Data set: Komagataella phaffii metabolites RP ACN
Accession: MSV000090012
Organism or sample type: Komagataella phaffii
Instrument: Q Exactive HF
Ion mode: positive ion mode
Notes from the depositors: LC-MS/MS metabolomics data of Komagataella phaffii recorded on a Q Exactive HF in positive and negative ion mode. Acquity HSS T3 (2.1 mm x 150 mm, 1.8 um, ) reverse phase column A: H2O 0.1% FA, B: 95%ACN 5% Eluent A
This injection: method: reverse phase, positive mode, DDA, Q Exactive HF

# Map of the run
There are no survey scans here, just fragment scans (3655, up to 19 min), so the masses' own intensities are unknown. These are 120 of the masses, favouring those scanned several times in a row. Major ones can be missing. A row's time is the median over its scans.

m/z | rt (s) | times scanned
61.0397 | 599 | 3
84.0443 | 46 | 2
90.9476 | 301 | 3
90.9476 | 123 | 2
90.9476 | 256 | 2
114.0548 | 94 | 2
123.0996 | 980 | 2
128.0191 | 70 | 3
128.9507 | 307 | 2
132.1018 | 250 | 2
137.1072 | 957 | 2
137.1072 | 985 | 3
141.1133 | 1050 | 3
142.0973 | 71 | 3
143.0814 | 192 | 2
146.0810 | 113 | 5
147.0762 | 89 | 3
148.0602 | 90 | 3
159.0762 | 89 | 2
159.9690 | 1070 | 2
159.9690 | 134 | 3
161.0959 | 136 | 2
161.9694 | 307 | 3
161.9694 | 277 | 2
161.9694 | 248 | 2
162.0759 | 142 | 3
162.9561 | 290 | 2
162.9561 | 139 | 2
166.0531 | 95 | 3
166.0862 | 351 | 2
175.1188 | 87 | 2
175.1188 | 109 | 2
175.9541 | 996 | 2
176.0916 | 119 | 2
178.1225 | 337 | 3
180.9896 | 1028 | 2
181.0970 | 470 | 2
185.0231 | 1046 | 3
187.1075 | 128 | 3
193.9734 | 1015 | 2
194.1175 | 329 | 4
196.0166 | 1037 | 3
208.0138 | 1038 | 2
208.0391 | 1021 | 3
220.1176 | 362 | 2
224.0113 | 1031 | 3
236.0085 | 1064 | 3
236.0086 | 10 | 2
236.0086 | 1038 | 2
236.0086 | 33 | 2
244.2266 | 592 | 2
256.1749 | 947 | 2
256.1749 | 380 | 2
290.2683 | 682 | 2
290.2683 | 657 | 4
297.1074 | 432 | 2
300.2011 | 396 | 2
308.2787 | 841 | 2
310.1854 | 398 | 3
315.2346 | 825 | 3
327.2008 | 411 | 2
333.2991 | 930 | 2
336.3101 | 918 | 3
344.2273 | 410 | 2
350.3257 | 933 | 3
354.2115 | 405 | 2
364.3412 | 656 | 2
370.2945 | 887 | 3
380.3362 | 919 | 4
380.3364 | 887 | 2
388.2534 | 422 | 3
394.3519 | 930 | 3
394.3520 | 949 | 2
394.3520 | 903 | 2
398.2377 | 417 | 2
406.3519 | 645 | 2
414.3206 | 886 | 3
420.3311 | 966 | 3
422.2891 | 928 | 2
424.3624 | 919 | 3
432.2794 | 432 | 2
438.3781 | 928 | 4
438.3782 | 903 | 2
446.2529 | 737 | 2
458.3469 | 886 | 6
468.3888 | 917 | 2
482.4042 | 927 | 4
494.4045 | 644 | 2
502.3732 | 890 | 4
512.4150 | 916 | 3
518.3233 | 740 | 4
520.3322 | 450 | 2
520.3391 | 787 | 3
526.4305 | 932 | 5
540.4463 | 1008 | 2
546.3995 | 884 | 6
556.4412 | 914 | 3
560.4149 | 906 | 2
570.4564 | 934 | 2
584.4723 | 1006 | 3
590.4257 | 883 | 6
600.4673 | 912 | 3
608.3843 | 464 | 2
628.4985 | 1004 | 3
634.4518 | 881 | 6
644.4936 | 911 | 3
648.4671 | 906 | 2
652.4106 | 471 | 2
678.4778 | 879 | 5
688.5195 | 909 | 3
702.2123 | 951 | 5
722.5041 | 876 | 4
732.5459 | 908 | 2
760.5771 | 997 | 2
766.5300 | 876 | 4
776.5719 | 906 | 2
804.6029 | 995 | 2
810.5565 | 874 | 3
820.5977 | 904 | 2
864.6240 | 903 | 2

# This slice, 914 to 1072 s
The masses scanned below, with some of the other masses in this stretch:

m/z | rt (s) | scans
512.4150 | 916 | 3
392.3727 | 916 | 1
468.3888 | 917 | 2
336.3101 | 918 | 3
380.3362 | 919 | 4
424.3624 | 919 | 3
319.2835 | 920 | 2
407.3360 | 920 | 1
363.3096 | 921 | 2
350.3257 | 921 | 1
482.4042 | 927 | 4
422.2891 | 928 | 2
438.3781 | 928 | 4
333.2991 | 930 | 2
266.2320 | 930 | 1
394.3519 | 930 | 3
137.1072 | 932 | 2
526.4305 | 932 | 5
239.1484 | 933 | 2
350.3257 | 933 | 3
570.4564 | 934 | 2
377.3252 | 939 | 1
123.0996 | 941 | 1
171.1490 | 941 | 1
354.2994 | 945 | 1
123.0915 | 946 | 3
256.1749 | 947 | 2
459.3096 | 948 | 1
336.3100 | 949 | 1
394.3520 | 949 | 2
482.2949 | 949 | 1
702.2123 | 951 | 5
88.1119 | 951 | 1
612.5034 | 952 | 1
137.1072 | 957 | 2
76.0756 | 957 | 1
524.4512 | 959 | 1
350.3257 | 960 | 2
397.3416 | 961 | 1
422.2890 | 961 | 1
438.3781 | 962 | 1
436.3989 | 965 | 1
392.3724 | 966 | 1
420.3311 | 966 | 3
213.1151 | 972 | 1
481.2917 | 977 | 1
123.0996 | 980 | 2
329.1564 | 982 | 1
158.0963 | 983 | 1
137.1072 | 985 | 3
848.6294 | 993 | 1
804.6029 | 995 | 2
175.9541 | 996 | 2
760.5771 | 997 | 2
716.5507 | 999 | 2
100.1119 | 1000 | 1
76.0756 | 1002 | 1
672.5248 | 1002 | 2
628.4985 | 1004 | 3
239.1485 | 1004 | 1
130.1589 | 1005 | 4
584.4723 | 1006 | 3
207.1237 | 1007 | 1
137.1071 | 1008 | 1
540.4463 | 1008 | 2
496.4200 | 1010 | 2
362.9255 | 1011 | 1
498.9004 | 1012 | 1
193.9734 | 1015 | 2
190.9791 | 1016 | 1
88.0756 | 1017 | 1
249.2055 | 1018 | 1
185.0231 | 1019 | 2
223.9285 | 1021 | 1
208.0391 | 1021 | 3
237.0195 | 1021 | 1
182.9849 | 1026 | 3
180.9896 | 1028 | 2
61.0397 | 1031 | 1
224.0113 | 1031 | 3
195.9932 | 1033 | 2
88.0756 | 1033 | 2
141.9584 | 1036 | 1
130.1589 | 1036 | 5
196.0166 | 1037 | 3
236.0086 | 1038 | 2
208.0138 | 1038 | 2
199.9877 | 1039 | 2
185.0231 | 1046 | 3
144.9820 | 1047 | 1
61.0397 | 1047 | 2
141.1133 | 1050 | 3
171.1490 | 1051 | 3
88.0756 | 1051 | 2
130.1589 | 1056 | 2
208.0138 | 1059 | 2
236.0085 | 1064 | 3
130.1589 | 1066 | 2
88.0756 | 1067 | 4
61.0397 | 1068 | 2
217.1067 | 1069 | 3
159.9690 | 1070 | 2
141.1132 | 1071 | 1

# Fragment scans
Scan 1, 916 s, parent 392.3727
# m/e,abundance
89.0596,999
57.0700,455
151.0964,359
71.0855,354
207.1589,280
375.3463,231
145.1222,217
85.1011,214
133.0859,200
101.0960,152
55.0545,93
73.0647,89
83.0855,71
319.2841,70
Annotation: Tentatively 1-[2-[2-(2-butoxyethoxy)ethoxy]ethoxy]dodecane, CCCCCCCCCCCCOCCOCCOCCOCCCC or a related isomer (C22H46O4, [M+NH4]+). Estimated probability 0.52.
Chance of each structure for C22H46O4 [M+NH4]+: 1-[2-[2-(2-butoxyethoxy)ethoxy]ethoxy]dodecane, CCCCCCCCCCCCOCCOCCOCCOCCCC: 0.38; none of these: 0.62
Fragment ions: 375.3463: C22H47O4+; 319.2841: C18H39O4+; 207.1589: C10H23O4+; 151.0964: C6H15O4+; 145.1222: C8H17O2+; 101.0960: C6H13O+; 85.1011: C6H13+; 83.0855: C6H11+; 73.0647: C4H9O+; 71.0855: C5H11+; 57.0700: C4H9+; 55.0545: C4H7+

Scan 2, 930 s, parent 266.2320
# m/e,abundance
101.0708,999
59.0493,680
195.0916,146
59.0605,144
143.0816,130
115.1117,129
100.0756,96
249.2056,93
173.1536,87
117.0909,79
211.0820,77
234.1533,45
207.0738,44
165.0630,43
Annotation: Composition C13H32NO4+; not identified further. Another ion of the same compound would help confirm this.

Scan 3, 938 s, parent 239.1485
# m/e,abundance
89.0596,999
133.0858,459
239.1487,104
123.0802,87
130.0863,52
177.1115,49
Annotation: Likely pentaethylene glycol, OCCOCCOCCOCCOCCO or a close isomer (C10H22O6, [M+H]+). Estimated probability 0.80.
Chance of each structure for C10H22O6 [M+H]+: pentaethylene glycol, OCCOCCOCCOCCOCCO: 0.47; none of these: 0.53
Fragment ions: 239.1487: C10H23O6+ (precursor); 177.1115: C8H17O4+; 133.0858: C6H13O3+; 123.0802: C8H11O+; 89.0596: C4H9O2+

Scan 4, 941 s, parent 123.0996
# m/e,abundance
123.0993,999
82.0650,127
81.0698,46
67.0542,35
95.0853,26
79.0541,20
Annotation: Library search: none. No confident formula.

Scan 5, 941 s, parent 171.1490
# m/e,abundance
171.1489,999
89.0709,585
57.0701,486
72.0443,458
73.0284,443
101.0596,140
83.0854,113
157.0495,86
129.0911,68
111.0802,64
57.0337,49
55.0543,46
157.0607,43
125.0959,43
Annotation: Ion C9H19N2O+, likely [M+H]+ of C9H18N2O; structure open. Estimated probability 0.90.
Chance of each structure for C9H18N2O [M+H]+: 3-Cyclohexyl-1,1-dimethylurea, CN(C)C(=O)NC1CCCCC1: 0.29; none of these: 0.71
Fragment ions: 171.1489: C9H19N2O+ (precursor); 125.0959: C8H13O+; 111.0802: C7H11O+; 89.0709: C3H9N2O+; 83.0854: C6H11+; 72.0443: C3H6NO+; 57.0701: C4H9+; 57.0337: C3H5O+; 55.0543: C4H7+

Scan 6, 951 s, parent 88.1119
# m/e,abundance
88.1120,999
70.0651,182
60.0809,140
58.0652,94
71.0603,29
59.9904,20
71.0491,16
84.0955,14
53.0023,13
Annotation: Ion C5H14N+, likely [M+H]+ of C5H13N; structure open. Estimated probability 0.86. Likely class: Organonitrogen compounds.
Chance of each structure for C5H13N [M+H]+: N-ethylpropan-1-amine, CCCNCC: 0.06; N-ethylpropan-2-amine, CCNC(C)C: 0.06; Isoamylamine, CC(C)CCN: 0.06; Pentylamine, CCCCCN: 0.05; N,N-dimethylpropan-1-amine, CCCN(C)C: 0.04; none of these: 0.73
Fragment ions: 88.1120: C5H14N+ (precursor); 60.0809: C3H10N+; 58.0652: C3H8N+

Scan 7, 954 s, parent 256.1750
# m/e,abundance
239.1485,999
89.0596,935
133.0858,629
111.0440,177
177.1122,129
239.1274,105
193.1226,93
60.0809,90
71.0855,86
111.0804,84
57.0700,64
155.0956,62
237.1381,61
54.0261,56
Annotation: Likely pentaethylene glycol, OCCOCCOCCOCCOCCO or a close isomer (C10H22O6, [M+NH4]+). Estimated probability 0.72. Likely class: Organooxygen compounds.
Chance of each structure for C10H22O6 [M+NH4]+: pentaethylene glycol, OCCOCCOCCOCCOCCO: 0.44; none of these: 0.56
Fragment ions: 239.1485: C10H23O6+; 177.1122: C8H17O4+; 133.0858: C6H13O3+; 111.0804: C7H11O+; 111.0440: C6H7O2+; 89.0596: C4H9O2+; 71.0855: C5H11+; 57.0700: C4H9+

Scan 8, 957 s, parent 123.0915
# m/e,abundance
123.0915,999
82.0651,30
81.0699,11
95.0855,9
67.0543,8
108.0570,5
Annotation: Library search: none. Formula candidates: C7H11N2+, score 0.85. If right, neutral C7H10N2, [M+H]+. Assuming C7H11N2+: assigned product ions: 82.0651 C5H8N+, 81.0699 C6H9+, 67.0543 C5H7+.

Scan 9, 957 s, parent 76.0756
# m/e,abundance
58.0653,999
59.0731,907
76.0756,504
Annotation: Likely Trimethylamine N-oxide, C[N+](C)(C)[O-] or a close isomer (C3H9NO, [M+H]+). Estimated probability 0.83.
Chance of each structure for C3H9NO [M+H]+: Trimethylamine N-oxide, C[N+](C)(C)[O-]: 0.45; none of these: 0.55
Fragment ions: 76.0756: C3H10NO+ (precursor); 58.0653: C3H8N+

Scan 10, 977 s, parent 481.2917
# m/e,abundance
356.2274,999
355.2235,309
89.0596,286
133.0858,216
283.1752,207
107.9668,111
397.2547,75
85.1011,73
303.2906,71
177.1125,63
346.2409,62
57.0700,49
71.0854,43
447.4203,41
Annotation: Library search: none. No confident formula. Small ions: 133.0858 C6H13O3+, 89.0596 C4H9O2+, 85.1011 C6H13+.

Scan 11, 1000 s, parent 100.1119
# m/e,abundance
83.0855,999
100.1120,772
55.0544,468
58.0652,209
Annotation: [M+H]+ of C6H13N; best candidate, uncertain: Cyclohexylamine, NC1CCCCC1. Estimated probability 0.52. Likely class: Organonitrogen compounds.
Chance of each structure for C6H13N [M+H]+: Cyclohexylamine, NC1CCCCC1: 0.52; none of these: 0.48
Fragment ions: 100.1120: C6H14N+ (precursor); 83.0855: C6H11+; 58.0652: C3H8N+; 55.0544: C4H7+

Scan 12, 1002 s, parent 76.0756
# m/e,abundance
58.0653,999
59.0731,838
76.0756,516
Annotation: Likely Trimethylamine N-oxide, C[N+](C)(C)[O-] or a close isomer (C3H9NO, [M+H]+). Estimated probability 0.70.
Chance of each structure for C3H9NO [M+H]+: Trimethylamine N-oxide, C[N+](C)(C)[O-]: 0.38; none of these: 0.62
Fragment ions: 76.0756: C3H10NO+ (precursor); 58.0653: C3H8N+

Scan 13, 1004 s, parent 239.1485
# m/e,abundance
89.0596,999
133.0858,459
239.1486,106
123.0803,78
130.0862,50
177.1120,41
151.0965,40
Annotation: Likely pentaethylene glycol, OCCOCCOCCOCCOCCO or a close isomer (C10H22O6, [M+H]+). Estimated probability 0.80. Likely class: Organooxygen compounds.
Chance of each structure for C10H22O6 [M+H]+: pentaethylene glycol, OCCOCCOCCOCCOCCO: 0.47; none of these: 0.53
Fragment ions: 239.1486: C10H23O6+ (precursor); 177.1120: C8H17O4+; 151.0965: C6H15O4+; 133.0858: C6H13O3+; 123.0803: C8H11O+; 89.0596: C4H9O2+

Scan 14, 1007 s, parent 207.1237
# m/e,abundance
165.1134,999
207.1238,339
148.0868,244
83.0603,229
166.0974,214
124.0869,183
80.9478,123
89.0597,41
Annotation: Ion C10H15N4O+, likely [M+H]+ of C10H14N4O; structure open. Estimated probability 0.80.
Fragment ions: 207.1238: C10H15N4O+ (precursor); 166.0974: C8H12N3O+; 165.1134: C8H13N4+; 148.0868: C8H10N3+; 124.0869: C6H10N3+; 83.0603: C4H7N2+

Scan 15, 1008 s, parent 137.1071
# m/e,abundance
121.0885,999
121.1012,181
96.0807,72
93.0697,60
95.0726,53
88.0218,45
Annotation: Composition C8H13N2+; not identified further. Estimated probability 1.00.
Chance of each structure for C8H13N2 [M]+: 2,4,6-trimethylpyridin-1-ium-1-amine, Cc1cc(C)[n+](N)c(C)c1: 0.07; Cc1ccc(C)[n+](N)c1C (in silico): 0.04; none of these: 0.89
Fragment ions: 121.0885: C8H11N+•; 96.0807: C6H10N+; 93.0697: C7H9+

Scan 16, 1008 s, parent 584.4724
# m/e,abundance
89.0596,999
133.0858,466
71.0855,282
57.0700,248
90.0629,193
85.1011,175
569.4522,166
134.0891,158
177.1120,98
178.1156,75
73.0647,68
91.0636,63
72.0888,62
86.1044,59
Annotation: Ion C30H66NO9+, likely [M+NH4]+ of C30H62O9; structure open. Estimated probability 0.95.
Chance of each structure for C30H62O9 [M+NH4]+: CCCCCCCCCCCCCCOCCOCCOCCOCCOCCOCCOCCOCCO: 0.50; none of these: 0.50
Fragment ions: 177.1120: C8H17O4+; 133.0858: C6H13O3+; 89.0596: C4H9O2+; 85.1011: C6H13+; 73.0647: C4H9O+; 71.0855: C5H11+; 57.0700: C4H9+

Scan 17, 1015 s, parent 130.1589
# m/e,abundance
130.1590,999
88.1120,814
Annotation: Composition C8H20N+; not identified further. Estimated probability 1.00.
Fragment ions: 130.1590: C8H20N+ (precursor); 88.1120: C5H14N+

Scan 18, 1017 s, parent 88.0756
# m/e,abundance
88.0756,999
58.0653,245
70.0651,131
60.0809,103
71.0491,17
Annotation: Ion C4H10NO+, likely [M+H]+ of C4H9NO; structure open. Estimated probability 0.98.
Chance of each structure for C4H9NO [M+H]+: Morpholine, C1COCCN1: 0.37; 3,3-dimethylaziridin-2-ol, CC1(C)NC1O: 0.17; 1,3-dimethylaziridin-2-ol, CC1C(O)N1C: 0.08; none of these: 0.38
Fragment ions: 88.0756: C4H10NO+ (precursor); 71.0491: C4H7O+; 70.0651: C4H8N+; 60.0809: C3H10N+; 58.0653: C3H8N+

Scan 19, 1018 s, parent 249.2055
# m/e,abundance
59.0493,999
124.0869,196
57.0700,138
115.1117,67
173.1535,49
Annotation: Ion C13H29O4+, likely [M+H]+ of C13H28O4; structure open. Estimated probability 0.99. Likely class: Organooxygen compounds.
Chance of each structure for C13H28O4 [M+H]+: Tri(propylene glycol) butyl ether, CCCCOCC(C)OCC(C)OCC(C)O: 0.11; 2-[2-(2-butoxypropoxy)propoxy]propan-1-ol, CCCCOC(C)COC(C)COC(C)CO: 0.04; 3-[3-(3-butoxypropoxy)propoxy]propan-1-ol, CCCCOCCCOCCCOCCCO: 0.03; none of these: 0.82
Fragment ions: 173.1535: C10H21O2+; 115.1117: C7H15O+; 59.0493: C3H7O+; 57.0700: C4H9+

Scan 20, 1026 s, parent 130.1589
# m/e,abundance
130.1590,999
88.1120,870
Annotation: Composition C8H20N+; not identified further. Estimated probability 1.00. Likely class: Organonitrogen compounds.
Fragment ions: 130.1590: C8H20N+ (precursor); 88.1120: C5H14N+

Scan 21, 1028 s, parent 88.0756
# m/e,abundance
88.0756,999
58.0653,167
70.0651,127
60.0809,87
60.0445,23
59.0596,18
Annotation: Ion C4H10NO+, likely [M+H]+ of C4H9NO; structure open. Estimated probability 0.98.
Chance of each structure for C4H9NO [M+H]+: Morpholine, C1COCCN1: 0.37; 3,3-dimethylaziridin-2-ol, CC1(C)NC1O: 0.11; 1-ethylaziridin-2-ol, CCN1CC1O: 0.10; none of these: 0.42
Fragment ions: 88.0756: C4H10NO+ (precursor); 70.0651: C4H8N+; 60.0809: C3H10N+; 60.0445: C2H6NO+; 58.0653: C3H8N+

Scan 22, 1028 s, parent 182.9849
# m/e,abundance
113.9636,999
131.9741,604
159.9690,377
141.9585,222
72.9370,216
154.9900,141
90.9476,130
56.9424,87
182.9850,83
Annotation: Reads as inorganic or metal-containing ion. Estimated probability 0.80.

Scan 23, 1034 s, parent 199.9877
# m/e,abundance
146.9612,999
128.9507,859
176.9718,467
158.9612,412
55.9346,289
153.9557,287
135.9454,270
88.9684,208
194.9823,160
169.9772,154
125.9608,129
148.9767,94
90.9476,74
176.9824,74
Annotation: Reads as inorganic or metal-containing ion. Estimated probability 0.80.

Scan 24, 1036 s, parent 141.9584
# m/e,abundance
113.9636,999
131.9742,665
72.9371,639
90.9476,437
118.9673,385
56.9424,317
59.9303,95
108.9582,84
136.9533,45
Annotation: Reads as inorganic or metal-containing ion. Estimated probability 0.80.

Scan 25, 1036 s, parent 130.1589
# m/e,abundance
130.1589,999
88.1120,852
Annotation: Composition C8H20N+; not identified further. Estimated probability 1.00. Likely class: Organonitrogen compounds.
Fragment ions: 130.1589: C8H20N+ (precursor); 88.1120: C5H14N+

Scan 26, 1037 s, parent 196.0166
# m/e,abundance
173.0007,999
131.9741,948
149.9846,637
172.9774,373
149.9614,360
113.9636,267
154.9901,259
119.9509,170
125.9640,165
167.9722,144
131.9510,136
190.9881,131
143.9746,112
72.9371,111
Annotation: Reads as inorganic or metal-containing ion. Estimated probability 0.80.

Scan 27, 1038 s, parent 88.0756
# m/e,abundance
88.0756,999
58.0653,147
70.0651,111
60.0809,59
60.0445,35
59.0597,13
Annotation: Ion C4H10NO+, likely [M+H]+ of C4H9NO; structure open. Estimated probability 0.98.
Chance of each structure for C4H9NO [M+H]+: Morpholine, C1COCCN1: 0.34; 1-ethylaziridin-2-ol, CCN1CC1O: 0.10; [(2S,3S)-3-methylaziridin-2-yl]methanol, CC1NC1CO (in silico): 0.03; none of these: 0.53
Fragment ions: 88.0756: C4H10NO+ (precursor); 70.0651: C4H8N+; 60.0809: C3H10N+; 60.0445: C2H6NO+; 58.0653: C3H8N+

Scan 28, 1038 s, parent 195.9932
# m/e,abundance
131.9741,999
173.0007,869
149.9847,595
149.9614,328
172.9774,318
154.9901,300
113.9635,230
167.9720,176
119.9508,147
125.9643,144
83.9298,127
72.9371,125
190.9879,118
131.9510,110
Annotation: Reads as inorganic or metal-containing ion. Estimated probability 0.80.

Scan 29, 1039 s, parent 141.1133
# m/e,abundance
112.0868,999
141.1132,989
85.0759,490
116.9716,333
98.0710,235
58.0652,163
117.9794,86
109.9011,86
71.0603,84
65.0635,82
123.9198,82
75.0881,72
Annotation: Likely Methenamine, C1N2CN3CN1CN(C2)C3 or a close isomer (C6H12N4, [M+H]+). Estimated probability 0.87. Likely class: Diazinanes.
Chance of each structure for C6H12N4 [M+H]+: Methenamine, C1N2CN3CN1CN(C2)C3: 0.49; none of these: 0.51
Fragment ions: 141.1132: C6H13N4+ (precursor); 112.0868: C5H10N3+; 98.0710: C4H8N3+; 85.0759: C4H9N2+; 71.0603: C3H7N2+; 58.0652: C3H8N+

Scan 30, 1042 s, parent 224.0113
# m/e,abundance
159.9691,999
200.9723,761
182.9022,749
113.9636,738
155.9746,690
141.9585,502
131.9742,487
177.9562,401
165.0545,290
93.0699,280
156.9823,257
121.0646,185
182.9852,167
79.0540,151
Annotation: Reads as inorganic or metal-containing ion. Estimated probability 0.80.

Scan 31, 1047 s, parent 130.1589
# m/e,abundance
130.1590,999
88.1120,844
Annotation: Composition C8H20N+; not identified further. Estimated probability 1.00.
Fragment ions: 130.1590: C8H20N+ (precursor); 88.1120: C5H14N+

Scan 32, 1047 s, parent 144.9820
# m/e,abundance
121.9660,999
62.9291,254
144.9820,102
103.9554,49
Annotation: Reads as inorganic or metal-containing ion. Estimated probability 0.80.

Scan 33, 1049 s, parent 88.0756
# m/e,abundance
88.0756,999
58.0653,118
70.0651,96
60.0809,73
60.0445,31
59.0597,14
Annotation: Ion C4H10NO+, likely [M+H]+ of C4H9NO; structure open. Estimated probability 0.98.
Fragment ions: 88.0756: C4H10NO+ (precursor); 70.0651: C4H8N+; 60.0809: C3H10N+; 60.0445: C2H6NO+; 58.0653: C3H8N+

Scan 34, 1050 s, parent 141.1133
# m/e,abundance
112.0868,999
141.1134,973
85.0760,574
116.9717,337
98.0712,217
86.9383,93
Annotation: Ion C6H13N4+, likely [M+H]+ of C6H12N4; structure open. Estimated probability 0.91.
Chance of each structure for C6H12N4 [M+H]+: 1,3,5,7-tetrazatricyclo[5.1.1.13,5]decane, C1N2CN1CN1CN(C1)C2: 0.43; Methenamine, C1N2CN3CN1CN(C2)C3: 0.35; 1,3,5-triazatricyclo[3.3.1.03,7]nonan-7-amine, NC12CN3CN(CN1C3)C2: 0.07; none of these: 0.15
Fragment ions: 141.1134: C6H13N4+ (precursor); 112.0868: C5H10N3+; 98.0712: C4H8N3+; 85.0760: C4H9N2+

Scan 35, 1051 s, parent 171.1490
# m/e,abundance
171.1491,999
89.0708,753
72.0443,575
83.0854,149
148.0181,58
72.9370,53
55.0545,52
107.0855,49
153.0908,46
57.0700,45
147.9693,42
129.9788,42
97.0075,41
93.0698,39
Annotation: Ion C9H19N2O+, likely [M+H]+ of C9H18N2O; structure open. Estimated probability 0.90.
Chance of each structure for C9H18N2O [M+H]+: 3-Cyclohexyl-1,1-dimethylurea, CN(C)C(=O)NC1CCCCC1: 0.24; none of these: 0.76
Fragment ions: 171.1491: C9H19N2O+ (precursor); 107.0855: C8H11+; 93.0698: C7H9+; 89.0708: C3H9N2O+; 83.0854: C6H11+; 72.0443: C3H6NO+; 57.0700: C4H9+; 55.0545: C4H7+

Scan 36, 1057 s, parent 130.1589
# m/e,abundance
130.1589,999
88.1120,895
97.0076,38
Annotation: Composition C8H20N+; not identified further. Estimated probability 1.00. Likely class: Organonitrogen compounds.
Fragment ions: 130.1589: C8H20N+ (precursor); 88.1120: C5H14N+

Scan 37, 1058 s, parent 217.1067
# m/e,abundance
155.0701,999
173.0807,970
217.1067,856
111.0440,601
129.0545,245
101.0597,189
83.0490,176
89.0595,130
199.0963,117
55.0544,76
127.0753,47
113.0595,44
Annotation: Composition C10H17O5+; not identified further. Estimated probability 0.99.
Fragment ions: 217.1067: C10H17O5+ (precursor); 199.0963: C10H15O4+; 173.0807: C8H13O4+; 155.0701: C8H11O3+; 129.0545: C6H9O3+; 127.0753: C7H11O2+; 113.0595: C6H9O2+; 111.0440: C6H7O2+; 101.0597: C5H9O2+; 89.0595: C4H9O2+; 83.0490: C5H7O+; 55.0544: C4H7+

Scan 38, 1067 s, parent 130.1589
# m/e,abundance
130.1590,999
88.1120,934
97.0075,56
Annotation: Composition C8H20N+; not identified further. Estimated probability 1.00.
Fragment ions: 130.1590: C8H20N+ (precursor); 88.1120: C5H14N+

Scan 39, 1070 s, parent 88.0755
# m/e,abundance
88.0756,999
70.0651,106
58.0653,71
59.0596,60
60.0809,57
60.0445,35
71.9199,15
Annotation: Ion C4H10NO+, likely [M+H]+ of C4H9NO; structure open. Estimated probability 0.98.
Chance of each structure for C4H9NO [M+H]+: Butyramide, CCCC(N)=O: 0.14; Isobutyramide, CC(C)C(N)=O: 0.06; Morpholine, C1COCCN1: 0.05; 3-ethylaziridin-2-ol, CCC1NC1O: 0.04; none of these: 0.71
Fragment ions: 88.0756: C4H10NO+ (precursor); 70.0651: C4H8N+; 60.0809: C3H10N+; 60.0445: C2H6NO+; 58.0653: C3H8N+

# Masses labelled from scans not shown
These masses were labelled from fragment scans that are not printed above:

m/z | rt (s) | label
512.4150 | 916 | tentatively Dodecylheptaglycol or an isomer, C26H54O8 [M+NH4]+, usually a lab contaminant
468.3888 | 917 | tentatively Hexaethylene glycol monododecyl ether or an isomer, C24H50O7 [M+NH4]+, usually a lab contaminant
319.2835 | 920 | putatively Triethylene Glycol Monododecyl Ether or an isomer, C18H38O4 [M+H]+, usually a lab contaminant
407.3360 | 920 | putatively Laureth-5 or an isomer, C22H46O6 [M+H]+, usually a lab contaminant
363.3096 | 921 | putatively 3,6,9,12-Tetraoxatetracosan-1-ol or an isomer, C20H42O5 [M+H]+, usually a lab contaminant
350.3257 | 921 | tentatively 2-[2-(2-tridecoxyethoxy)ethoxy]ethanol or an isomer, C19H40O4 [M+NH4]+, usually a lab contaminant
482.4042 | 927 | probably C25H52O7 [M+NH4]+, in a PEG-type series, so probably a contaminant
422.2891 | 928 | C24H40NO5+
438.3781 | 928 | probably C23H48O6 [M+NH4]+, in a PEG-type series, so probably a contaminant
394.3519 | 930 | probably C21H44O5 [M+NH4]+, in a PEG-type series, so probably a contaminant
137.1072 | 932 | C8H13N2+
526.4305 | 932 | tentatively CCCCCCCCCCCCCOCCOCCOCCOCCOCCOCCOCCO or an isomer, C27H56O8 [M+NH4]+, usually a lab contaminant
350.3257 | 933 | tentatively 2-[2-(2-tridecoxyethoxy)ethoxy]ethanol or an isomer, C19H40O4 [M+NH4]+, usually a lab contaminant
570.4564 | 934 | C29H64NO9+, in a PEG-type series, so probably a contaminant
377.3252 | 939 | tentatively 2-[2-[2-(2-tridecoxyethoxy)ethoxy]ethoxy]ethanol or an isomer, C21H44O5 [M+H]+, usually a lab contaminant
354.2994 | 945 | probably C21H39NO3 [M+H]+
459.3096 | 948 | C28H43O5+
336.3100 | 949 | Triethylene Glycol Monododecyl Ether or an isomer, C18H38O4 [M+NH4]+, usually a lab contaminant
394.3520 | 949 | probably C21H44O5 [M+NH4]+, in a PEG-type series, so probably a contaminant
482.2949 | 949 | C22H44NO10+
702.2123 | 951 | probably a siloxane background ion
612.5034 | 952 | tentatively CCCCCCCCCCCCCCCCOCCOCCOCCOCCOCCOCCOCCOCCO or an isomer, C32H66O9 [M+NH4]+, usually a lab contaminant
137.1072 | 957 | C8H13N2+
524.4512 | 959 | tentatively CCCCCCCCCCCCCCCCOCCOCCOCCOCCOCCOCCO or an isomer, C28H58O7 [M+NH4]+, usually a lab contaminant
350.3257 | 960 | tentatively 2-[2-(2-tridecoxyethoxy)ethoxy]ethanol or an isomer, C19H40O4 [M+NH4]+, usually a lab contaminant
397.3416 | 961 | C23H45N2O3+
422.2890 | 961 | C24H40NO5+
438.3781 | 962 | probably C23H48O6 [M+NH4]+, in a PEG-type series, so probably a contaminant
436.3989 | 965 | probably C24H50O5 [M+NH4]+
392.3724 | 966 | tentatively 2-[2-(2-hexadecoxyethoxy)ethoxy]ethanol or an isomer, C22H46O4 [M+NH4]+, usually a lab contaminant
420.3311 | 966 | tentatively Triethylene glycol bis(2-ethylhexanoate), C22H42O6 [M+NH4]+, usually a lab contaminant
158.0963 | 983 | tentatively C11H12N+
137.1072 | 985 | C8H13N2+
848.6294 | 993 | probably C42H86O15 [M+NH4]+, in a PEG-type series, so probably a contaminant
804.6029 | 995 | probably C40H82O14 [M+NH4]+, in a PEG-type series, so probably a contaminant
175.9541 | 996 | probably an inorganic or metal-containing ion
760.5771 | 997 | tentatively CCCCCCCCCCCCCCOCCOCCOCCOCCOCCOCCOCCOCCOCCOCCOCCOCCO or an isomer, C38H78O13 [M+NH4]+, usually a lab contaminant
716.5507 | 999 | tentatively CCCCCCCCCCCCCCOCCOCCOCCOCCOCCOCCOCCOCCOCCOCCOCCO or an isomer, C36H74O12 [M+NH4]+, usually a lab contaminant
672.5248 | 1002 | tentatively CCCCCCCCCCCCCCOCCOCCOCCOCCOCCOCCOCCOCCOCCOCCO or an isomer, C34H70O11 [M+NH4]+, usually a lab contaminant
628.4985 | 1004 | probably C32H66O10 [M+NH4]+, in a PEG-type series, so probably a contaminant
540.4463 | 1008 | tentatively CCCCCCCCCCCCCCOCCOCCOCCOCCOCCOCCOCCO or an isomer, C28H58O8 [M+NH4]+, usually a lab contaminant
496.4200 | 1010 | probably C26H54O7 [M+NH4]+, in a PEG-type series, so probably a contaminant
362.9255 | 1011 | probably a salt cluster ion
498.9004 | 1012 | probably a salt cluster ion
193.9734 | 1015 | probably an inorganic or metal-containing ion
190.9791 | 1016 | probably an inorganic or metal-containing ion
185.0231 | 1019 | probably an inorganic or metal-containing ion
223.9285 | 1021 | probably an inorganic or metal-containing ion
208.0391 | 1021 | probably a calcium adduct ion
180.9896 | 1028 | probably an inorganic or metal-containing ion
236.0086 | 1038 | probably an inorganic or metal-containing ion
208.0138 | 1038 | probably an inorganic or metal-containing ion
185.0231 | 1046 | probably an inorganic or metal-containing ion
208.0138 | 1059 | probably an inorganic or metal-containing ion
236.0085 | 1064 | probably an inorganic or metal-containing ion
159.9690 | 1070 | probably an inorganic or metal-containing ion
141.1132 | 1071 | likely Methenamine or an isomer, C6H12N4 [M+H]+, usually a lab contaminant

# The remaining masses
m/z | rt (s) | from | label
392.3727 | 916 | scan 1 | tentatively 1-[2-[2-(2-butoxyethoxy)ethoxy]ethoxy]dodecane or an isomer, C22H46O4 [M+NH4]+, usually a lab contaminant
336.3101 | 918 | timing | probably [M+NH4]+ of the molecule that gives 319.2835 (putatively Triethylene Glycol Monododecyl Ether or an isomer), usually a lab contaminant
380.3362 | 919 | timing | probably [M+NH4]+ of the molecule that gives 363.3096 (putatively 3,6,9,12-Tetraoxatetracosan-1-ol or an isomer), usually a lab contaminant
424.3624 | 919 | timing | probably [M+NH4]+ of the molecule that gives 407.3360 (putatively Laureth-5 or an isomer), usually a lab contaminant
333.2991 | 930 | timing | probably [M+H]+ of the molecule that gives 350.3257 (tentatively 2-[2-(2-tridecoxyethoxy)ethoxy]ethanol or an isomer), usually a lab contaminant
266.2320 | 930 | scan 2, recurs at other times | probably C13H32NO4+ (perhaps background, or a peak's tail)
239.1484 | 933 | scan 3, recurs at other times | likely pentaethylene glycol or an isomer, C10H22O6 [M+H]+, usually a lab contaminant (perhaps background, or a peak's tail)
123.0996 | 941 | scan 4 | unknown
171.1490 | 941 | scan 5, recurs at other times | probably C9H18N2O [M+H]+ (perhaps background, or a peak's tail)
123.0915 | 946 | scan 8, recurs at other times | unknown (perhaps background, or a peak's tail)
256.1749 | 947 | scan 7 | likely pentaethylene glycol or an isomer, C10H22O6 [M+NH4]+, usually a lab contaminant
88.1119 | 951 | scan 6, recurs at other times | probably C5H13N [M+H]+ (perhaps background, or a peak's tail)
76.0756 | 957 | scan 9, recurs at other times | likely Trimethylamine N-oxide or an isomer, C3H9NO [M+H]+ (perhaps background, or a peak's tail)
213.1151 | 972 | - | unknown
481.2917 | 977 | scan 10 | unknown
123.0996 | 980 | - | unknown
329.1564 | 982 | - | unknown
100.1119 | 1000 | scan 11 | tentatively Cyclohexylamine, C6H13N [M+H]+, usually a lab contaminant
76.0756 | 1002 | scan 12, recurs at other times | likely Trimethylamine N-oxide or an isomer, C3H9NO [M+H]+ (perhaps background, or a peak's tail)
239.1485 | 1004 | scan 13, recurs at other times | likely pentaethylene glycol or an isomer, C10H22O6 [M+H]+, usually a lab contaminant (perhaps background, or a peak's tail)
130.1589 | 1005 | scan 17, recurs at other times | C8H20N+ (perhaps background, or a peak's tail)
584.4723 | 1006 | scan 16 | probably C30H62O9 [M+NH4]+, in a PEG-type series, so probably a contaminant
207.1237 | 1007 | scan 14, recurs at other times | probably C10H14N4O [M+H]+ (perhaps background, or a peak's tail)
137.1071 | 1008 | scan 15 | C8H13N2+
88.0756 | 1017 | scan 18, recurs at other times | probably C4H9NO [M+H]+ (perhaps background, or a peak's tail)
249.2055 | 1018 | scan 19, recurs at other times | probably C13H28O4 [M+H]+ (perhaps background, or a peak's tail)
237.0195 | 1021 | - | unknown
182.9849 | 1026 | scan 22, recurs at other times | probably an inorganic or metal-containing ion (perhaps background, or a peak's tail)
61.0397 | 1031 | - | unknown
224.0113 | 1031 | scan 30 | probably an inorganic or metal-containing ion
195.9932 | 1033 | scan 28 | probably an inorganic or metal-containing ion
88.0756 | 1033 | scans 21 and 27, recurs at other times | probably C4H9NO [M+H]+ (perhaps background, or a peak's tail)
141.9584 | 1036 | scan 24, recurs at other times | probably an inorganic or metal-containing ion (perhaps background, or a peak's tail)
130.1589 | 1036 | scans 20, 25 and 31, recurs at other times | C8H20N+ (perhaps background, or a peak's tail)
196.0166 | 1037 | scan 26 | probably an inorganic or metal-containing ion
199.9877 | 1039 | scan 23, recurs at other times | probably an inorganic or metal-containing ion (perhaps background, or a peak's tail)
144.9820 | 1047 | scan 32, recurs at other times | probably an inorganic or metal-containing ion (perhaps background, or a peak's tail)
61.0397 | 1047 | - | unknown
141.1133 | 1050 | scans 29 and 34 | likely Methenamine or an isomer, C6H12N4 [M+H]+, usually a lab contaminant
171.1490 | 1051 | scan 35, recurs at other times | probably C9H18N2O [M+H]+ (perhaps background, or a peak's tail)
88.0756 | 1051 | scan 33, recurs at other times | probably C4H9NO [M+H]+ (perhaps background, or a peak's tail)
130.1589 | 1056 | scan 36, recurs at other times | C8H20N+ (perhaps background, or a peak's tail)
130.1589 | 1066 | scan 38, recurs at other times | C8H20N+ (perhaps background, or a peak's tail)
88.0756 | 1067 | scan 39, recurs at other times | probably C4H9NO [M+H]+ (perhaps background, or a peak's tail)
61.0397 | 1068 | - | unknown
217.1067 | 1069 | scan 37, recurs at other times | C10H17O5+ (perhaps background, or a peak's tail)

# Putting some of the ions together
- At 920 s, 2 masses probably come from one molecule, putatively Triethylene Glycol Monododecyl Ether or an isomer (C18H38O4), usually a lab contaminant: 319.2835 [M+H]+ and 336.3101 [M+NH4]+.
- At 920 s, 2 masses probably come from one molecule, putatively Laureth-5 or an isomer (C22H46O6), usually a lab contaminant: 407.3360 [M+H]+ and 424.3624 [M+NH4]+.
- At 921 s, 2 masses probably come from one molecule, putatively 3,6,9,12-Tetraoxatetracosan-1-ol or an isomer (C20H42O5), usually a lab contaminant: 363.3096 [M+H]+ and 380.3362 [M+NH4]+.
- At 933 s, 2 masses probably come from one molecule, tentatively 2-[2-(2-tridecoxyethoxy)ethoxy]ethanol or an isomer (C19H40O4), usually a lab contaminant: 350.3257 [M+NH4]+ and 333.2991 [M+H]+.